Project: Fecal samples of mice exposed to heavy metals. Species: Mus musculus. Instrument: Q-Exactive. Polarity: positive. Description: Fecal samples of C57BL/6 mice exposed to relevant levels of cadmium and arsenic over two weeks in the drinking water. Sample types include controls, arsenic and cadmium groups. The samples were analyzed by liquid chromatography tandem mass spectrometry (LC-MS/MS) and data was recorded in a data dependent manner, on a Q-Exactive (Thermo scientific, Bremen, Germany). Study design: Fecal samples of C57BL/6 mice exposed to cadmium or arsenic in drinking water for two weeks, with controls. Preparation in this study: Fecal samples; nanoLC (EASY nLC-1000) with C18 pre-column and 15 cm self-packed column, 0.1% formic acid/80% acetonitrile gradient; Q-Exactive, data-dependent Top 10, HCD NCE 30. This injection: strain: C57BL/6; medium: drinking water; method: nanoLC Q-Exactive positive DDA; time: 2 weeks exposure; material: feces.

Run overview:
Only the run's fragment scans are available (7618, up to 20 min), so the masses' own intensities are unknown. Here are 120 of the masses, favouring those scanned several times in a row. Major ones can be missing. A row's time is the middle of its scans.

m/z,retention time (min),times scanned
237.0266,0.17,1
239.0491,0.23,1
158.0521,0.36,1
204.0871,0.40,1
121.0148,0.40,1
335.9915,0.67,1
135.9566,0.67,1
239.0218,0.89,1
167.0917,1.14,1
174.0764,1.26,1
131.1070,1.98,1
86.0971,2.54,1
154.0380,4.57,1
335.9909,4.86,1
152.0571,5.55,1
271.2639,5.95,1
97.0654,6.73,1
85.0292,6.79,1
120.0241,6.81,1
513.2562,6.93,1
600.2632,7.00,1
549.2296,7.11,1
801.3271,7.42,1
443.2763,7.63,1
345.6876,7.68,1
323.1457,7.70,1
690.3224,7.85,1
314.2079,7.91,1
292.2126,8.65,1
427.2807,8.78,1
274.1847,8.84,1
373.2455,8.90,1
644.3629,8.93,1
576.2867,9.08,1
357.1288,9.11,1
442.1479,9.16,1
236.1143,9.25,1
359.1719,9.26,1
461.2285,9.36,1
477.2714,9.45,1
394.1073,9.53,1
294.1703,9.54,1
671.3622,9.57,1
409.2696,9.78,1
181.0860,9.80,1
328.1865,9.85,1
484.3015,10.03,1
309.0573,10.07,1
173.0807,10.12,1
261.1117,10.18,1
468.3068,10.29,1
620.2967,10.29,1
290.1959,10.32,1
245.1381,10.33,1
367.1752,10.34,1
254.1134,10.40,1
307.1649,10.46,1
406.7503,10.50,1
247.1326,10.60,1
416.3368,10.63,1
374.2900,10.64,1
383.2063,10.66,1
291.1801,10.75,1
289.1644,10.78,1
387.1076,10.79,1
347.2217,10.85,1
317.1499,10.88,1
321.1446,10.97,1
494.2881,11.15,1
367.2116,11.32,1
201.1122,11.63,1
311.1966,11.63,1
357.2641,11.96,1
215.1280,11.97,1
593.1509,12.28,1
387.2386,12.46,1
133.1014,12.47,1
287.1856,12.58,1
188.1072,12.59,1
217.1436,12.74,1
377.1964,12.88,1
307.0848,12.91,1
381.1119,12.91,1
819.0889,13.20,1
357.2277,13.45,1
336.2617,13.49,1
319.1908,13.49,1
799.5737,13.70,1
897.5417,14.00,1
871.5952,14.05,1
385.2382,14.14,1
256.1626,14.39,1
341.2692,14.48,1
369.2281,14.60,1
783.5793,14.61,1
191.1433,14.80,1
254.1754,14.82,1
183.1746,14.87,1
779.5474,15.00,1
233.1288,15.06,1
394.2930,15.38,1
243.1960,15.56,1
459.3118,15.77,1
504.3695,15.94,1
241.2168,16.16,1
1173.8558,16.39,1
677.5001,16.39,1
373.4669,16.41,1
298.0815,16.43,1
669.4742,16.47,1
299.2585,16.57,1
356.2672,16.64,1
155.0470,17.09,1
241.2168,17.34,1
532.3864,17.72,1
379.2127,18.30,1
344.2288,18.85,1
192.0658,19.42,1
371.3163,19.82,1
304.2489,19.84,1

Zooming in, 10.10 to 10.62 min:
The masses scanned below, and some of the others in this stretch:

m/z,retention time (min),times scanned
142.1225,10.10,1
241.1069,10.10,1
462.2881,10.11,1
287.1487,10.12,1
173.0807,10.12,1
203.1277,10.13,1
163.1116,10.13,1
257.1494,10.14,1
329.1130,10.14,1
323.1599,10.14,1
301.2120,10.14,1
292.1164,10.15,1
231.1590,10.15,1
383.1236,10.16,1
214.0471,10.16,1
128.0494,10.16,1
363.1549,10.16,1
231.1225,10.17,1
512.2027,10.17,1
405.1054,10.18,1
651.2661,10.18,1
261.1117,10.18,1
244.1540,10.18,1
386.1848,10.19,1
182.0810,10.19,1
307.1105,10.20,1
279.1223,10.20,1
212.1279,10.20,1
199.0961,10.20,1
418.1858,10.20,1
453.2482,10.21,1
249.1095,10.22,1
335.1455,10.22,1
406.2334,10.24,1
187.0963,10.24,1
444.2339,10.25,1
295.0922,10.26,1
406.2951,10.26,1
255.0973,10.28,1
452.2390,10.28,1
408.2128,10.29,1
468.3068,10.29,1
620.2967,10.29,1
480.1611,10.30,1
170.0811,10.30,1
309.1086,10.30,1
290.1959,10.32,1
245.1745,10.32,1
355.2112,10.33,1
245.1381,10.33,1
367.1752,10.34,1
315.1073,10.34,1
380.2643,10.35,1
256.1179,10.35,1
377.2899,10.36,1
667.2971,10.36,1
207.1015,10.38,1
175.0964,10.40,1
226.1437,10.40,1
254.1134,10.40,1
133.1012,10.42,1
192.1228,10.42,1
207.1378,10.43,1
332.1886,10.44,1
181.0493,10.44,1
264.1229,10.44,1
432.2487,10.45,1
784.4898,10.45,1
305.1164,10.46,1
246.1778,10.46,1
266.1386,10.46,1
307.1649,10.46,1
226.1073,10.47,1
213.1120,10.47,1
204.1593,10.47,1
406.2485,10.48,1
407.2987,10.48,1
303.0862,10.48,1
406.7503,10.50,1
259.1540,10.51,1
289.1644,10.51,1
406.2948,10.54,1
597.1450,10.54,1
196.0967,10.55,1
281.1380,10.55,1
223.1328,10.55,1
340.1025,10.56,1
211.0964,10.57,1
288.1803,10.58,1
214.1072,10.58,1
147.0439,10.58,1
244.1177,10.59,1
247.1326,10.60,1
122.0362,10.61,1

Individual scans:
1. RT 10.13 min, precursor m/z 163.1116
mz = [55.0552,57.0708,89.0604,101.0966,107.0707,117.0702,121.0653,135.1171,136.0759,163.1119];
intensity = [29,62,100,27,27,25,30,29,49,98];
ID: Losses from the precursor: CO to 135.1171, C3H6 to 121.0653, C2H6O to 117.0702. Composition C11H15O+; not identified further.

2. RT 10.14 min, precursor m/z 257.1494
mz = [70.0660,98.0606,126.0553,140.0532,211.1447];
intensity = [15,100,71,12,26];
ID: Losses from the precursor: CH2O2 to 211.1447. Likely formula C12H20N2O4 ([M+H]+, ion C12H21N2O4+). Likely class: Carboxylic acids and derivatives.
Ranked candidates for C12H20N2O4 [M+H]+: CCC(C)C(NC(=O)CN1CCCC1=O)C(=O)O 0.16; CCC(C)C(NC(=O)C1CCCN1C=O)C(=O)O (in silico) 0.12; something else 0.72

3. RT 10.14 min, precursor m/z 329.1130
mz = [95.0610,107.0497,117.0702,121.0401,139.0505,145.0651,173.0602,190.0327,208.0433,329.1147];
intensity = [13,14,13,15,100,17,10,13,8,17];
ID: By mass alone: 139.0505 C6H7N2O2+, 117.0702 C9H9+, 107.0497 C7H7O+, 95.0610 C5H7N2+. Candidate ion formulas, none certain: C17H17N2O5+, score 0.25.

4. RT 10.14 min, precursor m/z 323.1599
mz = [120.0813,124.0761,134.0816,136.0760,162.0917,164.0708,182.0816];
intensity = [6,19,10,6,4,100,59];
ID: Ion formula probably C16H23N2O5+.

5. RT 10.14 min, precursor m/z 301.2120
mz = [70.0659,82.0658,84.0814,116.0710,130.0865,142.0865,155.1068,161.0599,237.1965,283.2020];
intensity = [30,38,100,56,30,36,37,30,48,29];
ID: Losses from the precursor: H2O to 283.2020, CH2O2 + H2O to 237.1965. Ion formula probably C15H29N2O4+. This scan alone may not settle the call.

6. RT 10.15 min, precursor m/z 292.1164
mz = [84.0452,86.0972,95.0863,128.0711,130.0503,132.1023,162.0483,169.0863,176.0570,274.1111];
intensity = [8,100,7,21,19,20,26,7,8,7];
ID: By mass alone: 130.0503 C5H8NO3+, 95.0863 C7H11+, 86.0972 C5H12N+, 84.0452 C4H6NO+. Commonly read as 86.0972 (leucine or isoleucine immonium), though other structures fit. Candidate ion formulas, none certain: C8H23NO8P+, score 0.37.

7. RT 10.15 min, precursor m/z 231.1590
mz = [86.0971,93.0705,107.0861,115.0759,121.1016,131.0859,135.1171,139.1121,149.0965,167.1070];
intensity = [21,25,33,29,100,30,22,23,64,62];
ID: By mass alone: 115.0759 C6H11O2+, 86.0971 C5H12N+. Commonly read as 86.0971 (leucine or isoleucine immonium), though other structures fit.

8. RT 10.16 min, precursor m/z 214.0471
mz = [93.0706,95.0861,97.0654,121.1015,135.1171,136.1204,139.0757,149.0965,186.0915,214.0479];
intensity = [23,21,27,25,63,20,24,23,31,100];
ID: Not annotated.

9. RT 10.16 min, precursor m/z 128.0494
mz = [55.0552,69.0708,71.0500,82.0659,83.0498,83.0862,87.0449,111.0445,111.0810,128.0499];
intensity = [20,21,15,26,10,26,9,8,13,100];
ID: Ion formula probably C9H6N+. This ion alone may not settle the call. Much of the strong signal is not assigned to this ion.

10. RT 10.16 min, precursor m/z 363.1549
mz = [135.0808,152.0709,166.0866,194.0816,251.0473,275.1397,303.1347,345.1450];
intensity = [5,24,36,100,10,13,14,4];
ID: Losses from the precursor: C2H4O2 to 303.1347. Ion formula probably C18H23N2O6+.

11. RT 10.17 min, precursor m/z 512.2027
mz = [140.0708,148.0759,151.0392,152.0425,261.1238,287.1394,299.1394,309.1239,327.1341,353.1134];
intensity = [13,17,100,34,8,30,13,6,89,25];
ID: Ion formula probably C26H30N3O8+. This scan alone may not settle the call.

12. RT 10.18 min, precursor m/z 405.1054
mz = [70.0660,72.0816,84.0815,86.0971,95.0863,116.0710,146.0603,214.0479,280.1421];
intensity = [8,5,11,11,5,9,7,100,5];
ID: By mass alone: 116.0710 C5H10NO2+, 86.0971 C5H12N+, 84.0815 C5H10N+, 72.0816 C4H10N+, 70.0660 C4H8N+. Candidate ion formulas, none certain: C18H21N4O3S2+, score 0.37; C17H17N4O8+, score 0.12.

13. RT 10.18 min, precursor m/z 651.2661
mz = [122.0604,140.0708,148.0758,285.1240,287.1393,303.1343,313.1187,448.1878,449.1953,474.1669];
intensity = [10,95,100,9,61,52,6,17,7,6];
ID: Losses from the precursor: C8H13NO5 to 448.1878. Likely formula C33H38N4O10 ([M+H]+, ion C33H39N4O10+).

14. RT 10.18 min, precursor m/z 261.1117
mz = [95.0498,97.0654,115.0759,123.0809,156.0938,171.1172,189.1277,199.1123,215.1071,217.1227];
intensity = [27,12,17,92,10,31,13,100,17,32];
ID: Losses from the precursor: CO2 to 217.1227, CH2O2 to 215.1071. Ion formula probably C15H17O4+. This spectrum alone may not be enough to confirm it.

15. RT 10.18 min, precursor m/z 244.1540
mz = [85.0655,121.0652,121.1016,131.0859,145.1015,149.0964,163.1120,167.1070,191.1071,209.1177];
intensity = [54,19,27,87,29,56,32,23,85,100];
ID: Losses from the precursor: H2O + NH3 to 209.1177. [M+NH4]+ of C12H18O4; probably 12-hydroxyjasmonic acid, O=C(O)CC1CCC(=O)C1CC=CCCO or a near isomer. Likely class: Fatty Acyls.
Ranked candidates for C12H18O4 [M+NH4]+: 12-hydroxyjasmonic acid, O=C(O)CC1CCC(=O)C1CC=CCCO 0.43; 4'-hydroxyjasmonic acid, CC(O)C=CCC1C(=O)CCC1CC(=O)O 0.04; something else 0.53

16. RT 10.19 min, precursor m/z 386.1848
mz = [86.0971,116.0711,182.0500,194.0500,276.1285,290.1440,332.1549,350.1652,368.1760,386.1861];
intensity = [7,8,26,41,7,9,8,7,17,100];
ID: Losses from the precursor: H2O to 368.1760, 2 H2O to 350.1652, 3 H2O to 332.1549. By mass alone: 116.0711 C5H10NO2+, 86.0971 C5H12N+. Commonly read as 86.0971 (leucine or isoleucine immonium), though other structures fit. Candidate ion formulas, none certain: C18H29ClN3O4+, score 0.28.

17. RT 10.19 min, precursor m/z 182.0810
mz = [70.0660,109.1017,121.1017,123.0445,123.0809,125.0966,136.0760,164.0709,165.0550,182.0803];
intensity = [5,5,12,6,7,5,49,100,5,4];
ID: Composition C9H12NO3+; not identified further.

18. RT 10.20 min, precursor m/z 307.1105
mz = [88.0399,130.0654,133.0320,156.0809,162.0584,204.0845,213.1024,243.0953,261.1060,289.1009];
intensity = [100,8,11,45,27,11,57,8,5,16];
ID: Losses from the precursor: H2O to 289.1009. Ion formula probably C15H19N2O3S+.

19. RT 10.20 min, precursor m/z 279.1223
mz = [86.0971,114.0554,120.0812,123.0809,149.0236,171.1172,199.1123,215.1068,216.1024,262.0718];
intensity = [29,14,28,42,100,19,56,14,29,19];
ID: Losses from the precursor: CH2O2 + H2O to 215.1068. By mass alone: 171.1172 C13H15+, 120.0812 C8H10N+, 114.0554 C5H8NO2+, 86.0971 C5H12N+. Commonly read as 120.0812 (phenylalanine immonium), 86.0971 (leucine or isoleucine immonium), though other structures fit.

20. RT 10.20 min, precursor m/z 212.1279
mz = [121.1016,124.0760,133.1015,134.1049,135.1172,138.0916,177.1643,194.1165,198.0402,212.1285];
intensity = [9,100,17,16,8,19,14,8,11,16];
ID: Ion formula probably C11H18NO3+.

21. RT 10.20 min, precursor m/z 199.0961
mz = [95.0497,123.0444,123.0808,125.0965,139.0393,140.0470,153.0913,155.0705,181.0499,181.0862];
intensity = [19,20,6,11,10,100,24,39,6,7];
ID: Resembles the [M+H]+ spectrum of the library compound (COc1cc(O)c(C(C)=O)cc1OC, m/z 197.0808); the precursor differs by +H2. Likely C10H14O4, observed as [M+H]+. The link is tentative.

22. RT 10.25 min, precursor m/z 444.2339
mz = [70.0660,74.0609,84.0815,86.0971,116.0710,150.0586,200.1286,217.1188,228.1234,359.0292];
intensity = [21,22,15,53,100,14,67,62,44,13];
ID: By mass alone: 116.0710 C5H10NO2+, 86.0971 C5H12N+, 84.0815 C5H10N+, 74.0609 C3H8NO+, 70.0660 C4H8N+. Commonly read as 86.0971 (leucine or isoleucine immonium), 84.0815 (lysine or pipecolate immonium), 70.0660 (proline immonium), though other structures fit. Candidate ion formulas, none certain: C20H34N3O8+, score 0.55. Top candidate: [M+H]+ of C20H33N3O8.

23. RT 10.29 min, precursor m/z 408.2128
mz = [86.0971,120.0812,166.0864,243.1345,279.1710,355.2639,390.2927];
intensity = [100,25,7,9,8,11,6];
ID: Likely formula C20H29N3O6 ([M+H]+, ion C20H30N3O6+). Likely class: Carboxylic acids and derivatives.
Ranked candidates for C20H29N3O6 [M+H]+: CC(C)CC(NC(=O)CCC(N)C(=O)O)C(=O)NC(Cc1ccccc1)C(=O)O (in silico) 0.20; CCC(C)C(NC(=O)CCC(N)C(=O)O)C(=O)NC(Cc1ccccc1)C(=O)O 0.12; something else 0.68

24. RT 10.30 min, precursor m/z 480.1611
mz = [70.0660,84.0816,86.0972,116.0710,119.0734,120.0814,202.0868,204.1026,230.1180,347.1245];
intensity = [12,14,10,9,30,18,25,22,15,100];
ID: By mass alone: 120.0814 C8H10N+, 116.0710 C5H10NO2+, 86.0972 C5H12N+, 84.0816 C5H10N+, 70.0660 C4H8N+. Commonly read as 120.0814 (phenylalanine immonium), though other structures fit. Candidate ion formulas, none certain: C21H26N3O10+, score 0.23.

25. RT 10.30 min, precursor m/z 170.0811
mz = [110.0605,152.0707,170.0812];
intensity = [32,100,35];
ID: Composition C8H12NO3+; not identified further.

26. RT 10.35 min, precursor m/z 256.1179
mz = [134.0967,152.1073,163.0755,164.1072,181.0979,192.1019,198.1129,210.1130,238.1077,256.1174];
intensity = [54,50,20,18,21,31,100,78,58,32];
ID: Ion formula probably C12H18NO5+.

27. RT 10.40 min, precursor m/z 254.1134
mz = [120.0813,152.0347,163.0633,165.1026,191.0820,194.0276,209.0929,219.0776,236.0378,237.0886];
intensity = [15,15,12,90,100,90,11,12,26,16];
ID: Losses from the precursor: NH3 to 237.0886, H2O + NH3 to 219.0776, CH3NO to 209.0929. Likely formula C11H15N3O4 ([M+H]+, ion C11H16N3O4+). This scan alone may not settle the call.

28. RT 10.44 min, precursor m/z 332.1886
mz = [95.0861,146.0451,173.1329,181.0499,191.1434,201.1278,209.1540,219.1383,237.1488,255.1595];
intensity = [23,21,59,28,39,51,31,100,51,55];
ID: Composition C16H30NO4S+; not identified further.

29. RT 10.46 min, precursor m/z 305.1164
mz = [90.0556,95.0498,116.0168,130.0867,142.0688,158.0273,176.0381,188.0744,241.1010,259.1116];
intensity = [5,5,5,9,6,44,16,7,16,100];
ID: Losses from the precursor: CH2O2 to 259.1116, CH2O2 + H2O to 241.1010. By mass alone: 95.0498 C6H7O+. Candidate ion formulas, none certain: C12H21N2O5S+, score 0.53. Top candidate: [M+H]+ of C12H20N2O5S.

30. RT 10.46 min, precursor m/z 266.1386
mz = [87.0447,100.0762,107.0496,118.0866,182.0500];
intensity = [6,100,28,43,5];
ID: Composition C14H20NO4+; not identified further.

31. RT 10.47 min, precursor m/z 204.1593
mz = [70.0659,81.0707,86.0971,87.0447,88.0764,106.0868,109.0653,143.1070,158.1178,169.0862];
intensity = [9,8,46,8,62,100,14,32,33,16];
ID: Composition C10H22NO3+; not identified further. Likely class: Fatty Acyls.

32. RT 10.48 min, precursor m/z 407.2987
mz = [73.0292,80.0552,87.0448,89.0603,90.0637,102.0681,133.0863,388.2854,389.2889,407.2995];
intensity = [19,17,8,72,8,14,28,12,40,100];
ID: Losses from the precursor: H2O to 389.2889. By mass alone: 89.0603 C4H9O2+, 87.0448 C4H7O2+, 73.0292 C3H5O2+. Commonly read as 89.0603 (polyethylene glycol unit), though other structures fit.

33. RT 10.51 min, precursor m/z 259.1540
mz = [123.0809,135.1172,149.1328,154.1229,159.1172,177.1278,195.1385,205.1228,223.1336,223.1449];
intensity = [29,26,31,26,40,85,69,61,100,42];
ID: Likely formula C13H22O5 ([M+H]+, ion C13H23O5+).

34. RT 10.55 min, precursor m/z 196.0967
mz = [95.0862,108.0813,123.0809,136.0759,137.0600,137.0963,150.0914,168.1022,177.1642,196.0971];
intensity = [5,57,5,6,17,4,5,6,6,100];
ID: Likely formula C10H13NO3 ([M+H]+, ion C10H14NO3+).

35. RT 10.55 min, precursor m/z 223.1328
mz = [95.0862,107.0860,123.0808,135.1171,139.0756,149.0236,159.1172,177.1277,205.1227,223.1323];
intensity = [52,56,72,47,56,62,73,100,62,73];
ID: Elutes with scan 33, and together they fit one molecule, C13H22O5, as [M+H]+ there and [M+H-2H2O]+ here. So this ion is probably C13H19O3+.

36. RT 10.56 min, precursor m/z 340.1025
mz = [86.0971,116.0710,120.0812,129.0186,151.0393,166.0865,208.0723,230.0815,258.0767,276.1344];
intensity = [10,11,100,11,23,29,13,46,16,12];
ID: Ion formula probably C15H18NO8+. Likely class: Carboxylic acids and derivatives.

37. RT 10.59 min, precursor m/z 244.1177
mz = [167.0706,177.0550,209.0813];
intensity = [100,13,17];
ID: Likely formula C11H14O5 ([M+NH4]+, ion C11H18NO5+).
Ranked candidates for C11H14O5 [M+NH4]+: 3-(3-methylfuran-2,5-diyl)-dipropionic acid, Cc1cc(CCC(=O)O)oc1CCC(=O)O 0.10; something else 0.90

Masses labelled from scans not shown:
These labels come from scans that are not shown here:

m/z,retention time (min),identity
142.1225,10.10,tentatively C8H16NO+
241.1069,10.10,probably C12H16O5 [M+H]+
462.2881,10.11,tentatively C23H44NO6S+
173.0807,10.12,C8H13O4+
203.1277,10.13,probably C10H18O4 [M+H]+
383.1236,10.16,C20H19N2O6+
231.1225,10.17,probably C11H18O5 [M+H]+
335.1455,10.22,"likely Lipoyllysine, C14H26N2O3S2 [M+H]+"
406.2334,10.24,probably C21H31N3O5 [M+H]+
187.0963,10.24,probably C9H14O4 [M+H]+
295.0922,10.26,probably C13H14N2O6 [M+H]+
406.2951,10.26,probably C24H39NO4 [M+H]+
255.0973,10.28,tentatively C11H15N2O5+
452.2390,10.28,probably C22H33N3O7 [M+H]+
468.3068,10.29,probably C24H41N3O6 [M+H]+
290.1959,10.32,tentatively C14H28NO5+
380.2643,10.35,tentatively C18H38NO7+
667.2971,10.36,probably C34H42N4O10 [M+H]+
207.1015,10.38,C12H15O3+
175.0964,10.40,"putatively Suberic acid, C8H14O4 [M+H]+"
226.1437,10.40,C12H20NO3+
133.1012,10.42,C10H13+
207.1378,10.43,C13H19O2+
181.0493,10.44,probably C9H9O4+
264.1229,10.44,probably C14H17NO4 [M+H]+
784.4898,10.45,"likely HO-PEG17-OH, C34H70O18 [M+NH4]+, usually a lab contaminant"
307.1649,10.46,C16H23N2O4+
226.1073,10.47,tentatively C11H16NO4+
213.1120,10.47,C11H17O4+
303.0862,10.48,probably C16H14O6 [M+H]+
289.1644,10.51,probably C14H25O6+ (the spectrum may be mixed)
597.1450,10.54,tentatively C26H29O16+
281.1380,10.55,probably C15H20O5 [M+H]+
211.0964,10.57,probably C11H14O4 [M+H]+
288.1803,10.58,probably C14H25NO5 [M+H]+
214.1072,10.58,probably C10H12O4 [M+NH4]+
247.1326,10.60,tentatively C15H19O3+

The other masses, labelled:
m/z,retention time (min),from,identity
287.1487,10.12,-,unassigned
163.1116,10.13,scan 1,C11H15O+
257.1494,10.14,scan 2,probably C12H20N2O4 [M+H]+
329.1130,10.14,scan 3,unassigned
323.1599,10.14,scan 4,tentatively C16H23N2O5+
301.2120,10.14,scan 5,tentatively C15H29N2O4+
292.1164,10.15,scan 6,unassigned
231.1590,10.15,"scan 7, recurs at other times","unassigned (perhaps background, or a peak's tail)"
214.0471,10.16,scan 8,unassigned
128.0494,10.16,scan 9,tentatively C9H6N+ (the spectrum may be mixed)
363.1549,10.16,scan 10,tentatively C18H23N2O6+
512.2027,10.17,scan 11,tentatively C26H30N3O8+
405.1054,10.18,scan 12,unassigned
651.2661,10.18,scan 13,probably C33H38N4O10 [M+H]+
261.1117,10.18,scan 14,tentatively C15H17O4+
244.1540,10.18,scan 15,"likely 12-hydroxyjasmonic acid or an isomer, C12H18O4 [M+NH4]+"
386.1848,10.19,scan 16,unassigned
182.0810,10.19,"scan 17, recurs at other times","C9H12NO3+ (perhaps background, or a peak's tail)"
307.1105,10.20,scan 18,tentatively C15H19N2O3S+
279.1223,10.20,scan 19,unassigned
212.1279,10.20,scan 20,tentatively C11H18NO3+
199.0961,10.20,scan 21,probably C10H14O4 [M+H]+
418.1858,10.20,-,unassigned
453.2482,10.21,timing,probably [2M+H]+ of the molecule that gives 244.1540 (likely 12-hydroxyjasmonic acid or an isomer)
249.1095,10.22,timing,probably [M+Na]+ of the molecule that gives 244.1540 (likely 12-hydroxyjasmonic acid or an isomer)
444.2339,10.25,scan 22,unassigned
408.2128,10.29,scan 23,probably C20H29N3O6 [M+H]+
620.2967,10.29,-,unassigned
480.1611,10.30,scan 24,unassigned
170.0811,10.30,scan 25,C8H12NO3+
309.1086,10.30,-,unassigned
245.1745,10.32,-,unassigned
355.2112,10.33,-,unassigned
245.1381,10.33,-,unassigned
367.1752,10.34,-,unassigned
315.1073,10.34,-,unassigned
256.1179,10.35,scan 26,tentatively C12H18NO5+
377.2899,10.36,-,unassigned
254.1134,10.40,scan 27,probably C11H15N3O4 [M+H]+
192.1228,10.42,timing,probably [M+NH4]+ of the molecule that gives 175.0964 (putatively Suberic acid)
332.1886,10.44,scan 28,C16H30NO4S+
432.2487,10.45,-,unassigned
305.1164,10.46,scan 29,unassigned
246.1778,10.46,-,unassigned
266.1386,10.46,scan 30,C14H20NO4+
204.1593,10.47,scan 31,C10H22NO3+
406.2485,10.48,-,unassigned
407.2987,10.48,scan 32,unassigned
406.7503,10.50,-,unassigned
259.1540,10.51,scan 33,probably C13H22O5 [M+H]+
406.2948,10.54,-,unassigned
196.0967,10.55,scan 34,probably C10H13NO3 [M+H]+
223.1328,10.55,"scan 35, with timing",probably [M+H-2H2O]+ of the molecule that gives 259.1540 (C13H22O5)
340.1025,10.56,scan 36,tentatively C15H18NO8+
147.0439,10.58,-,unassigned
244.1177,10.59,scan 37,probably C11H14O5 [M+NH4]+
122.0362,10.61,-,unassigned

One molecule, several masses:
- At 10.18 min, 3 masses probably come from one molecule, likely 12-hydroxyjasmonic acid or an isomer (C12H18O4): 244.1540 [M+NH4]+, 249.1095 [M+Na]+ and 453.2482 [2M+H]+.
- At 10.40 min, 2 masses probably come from one molecule, putatively Suberic acid (C8H14O4): 175.0964 [M+H]+ and 192.1228 [M+NH4]+.
- At 10.51 min, 2 masses probably come from one molecule, C13H22O5: 259.1540 [M+H]+ and 223.1328 [M+H-2H2O]+.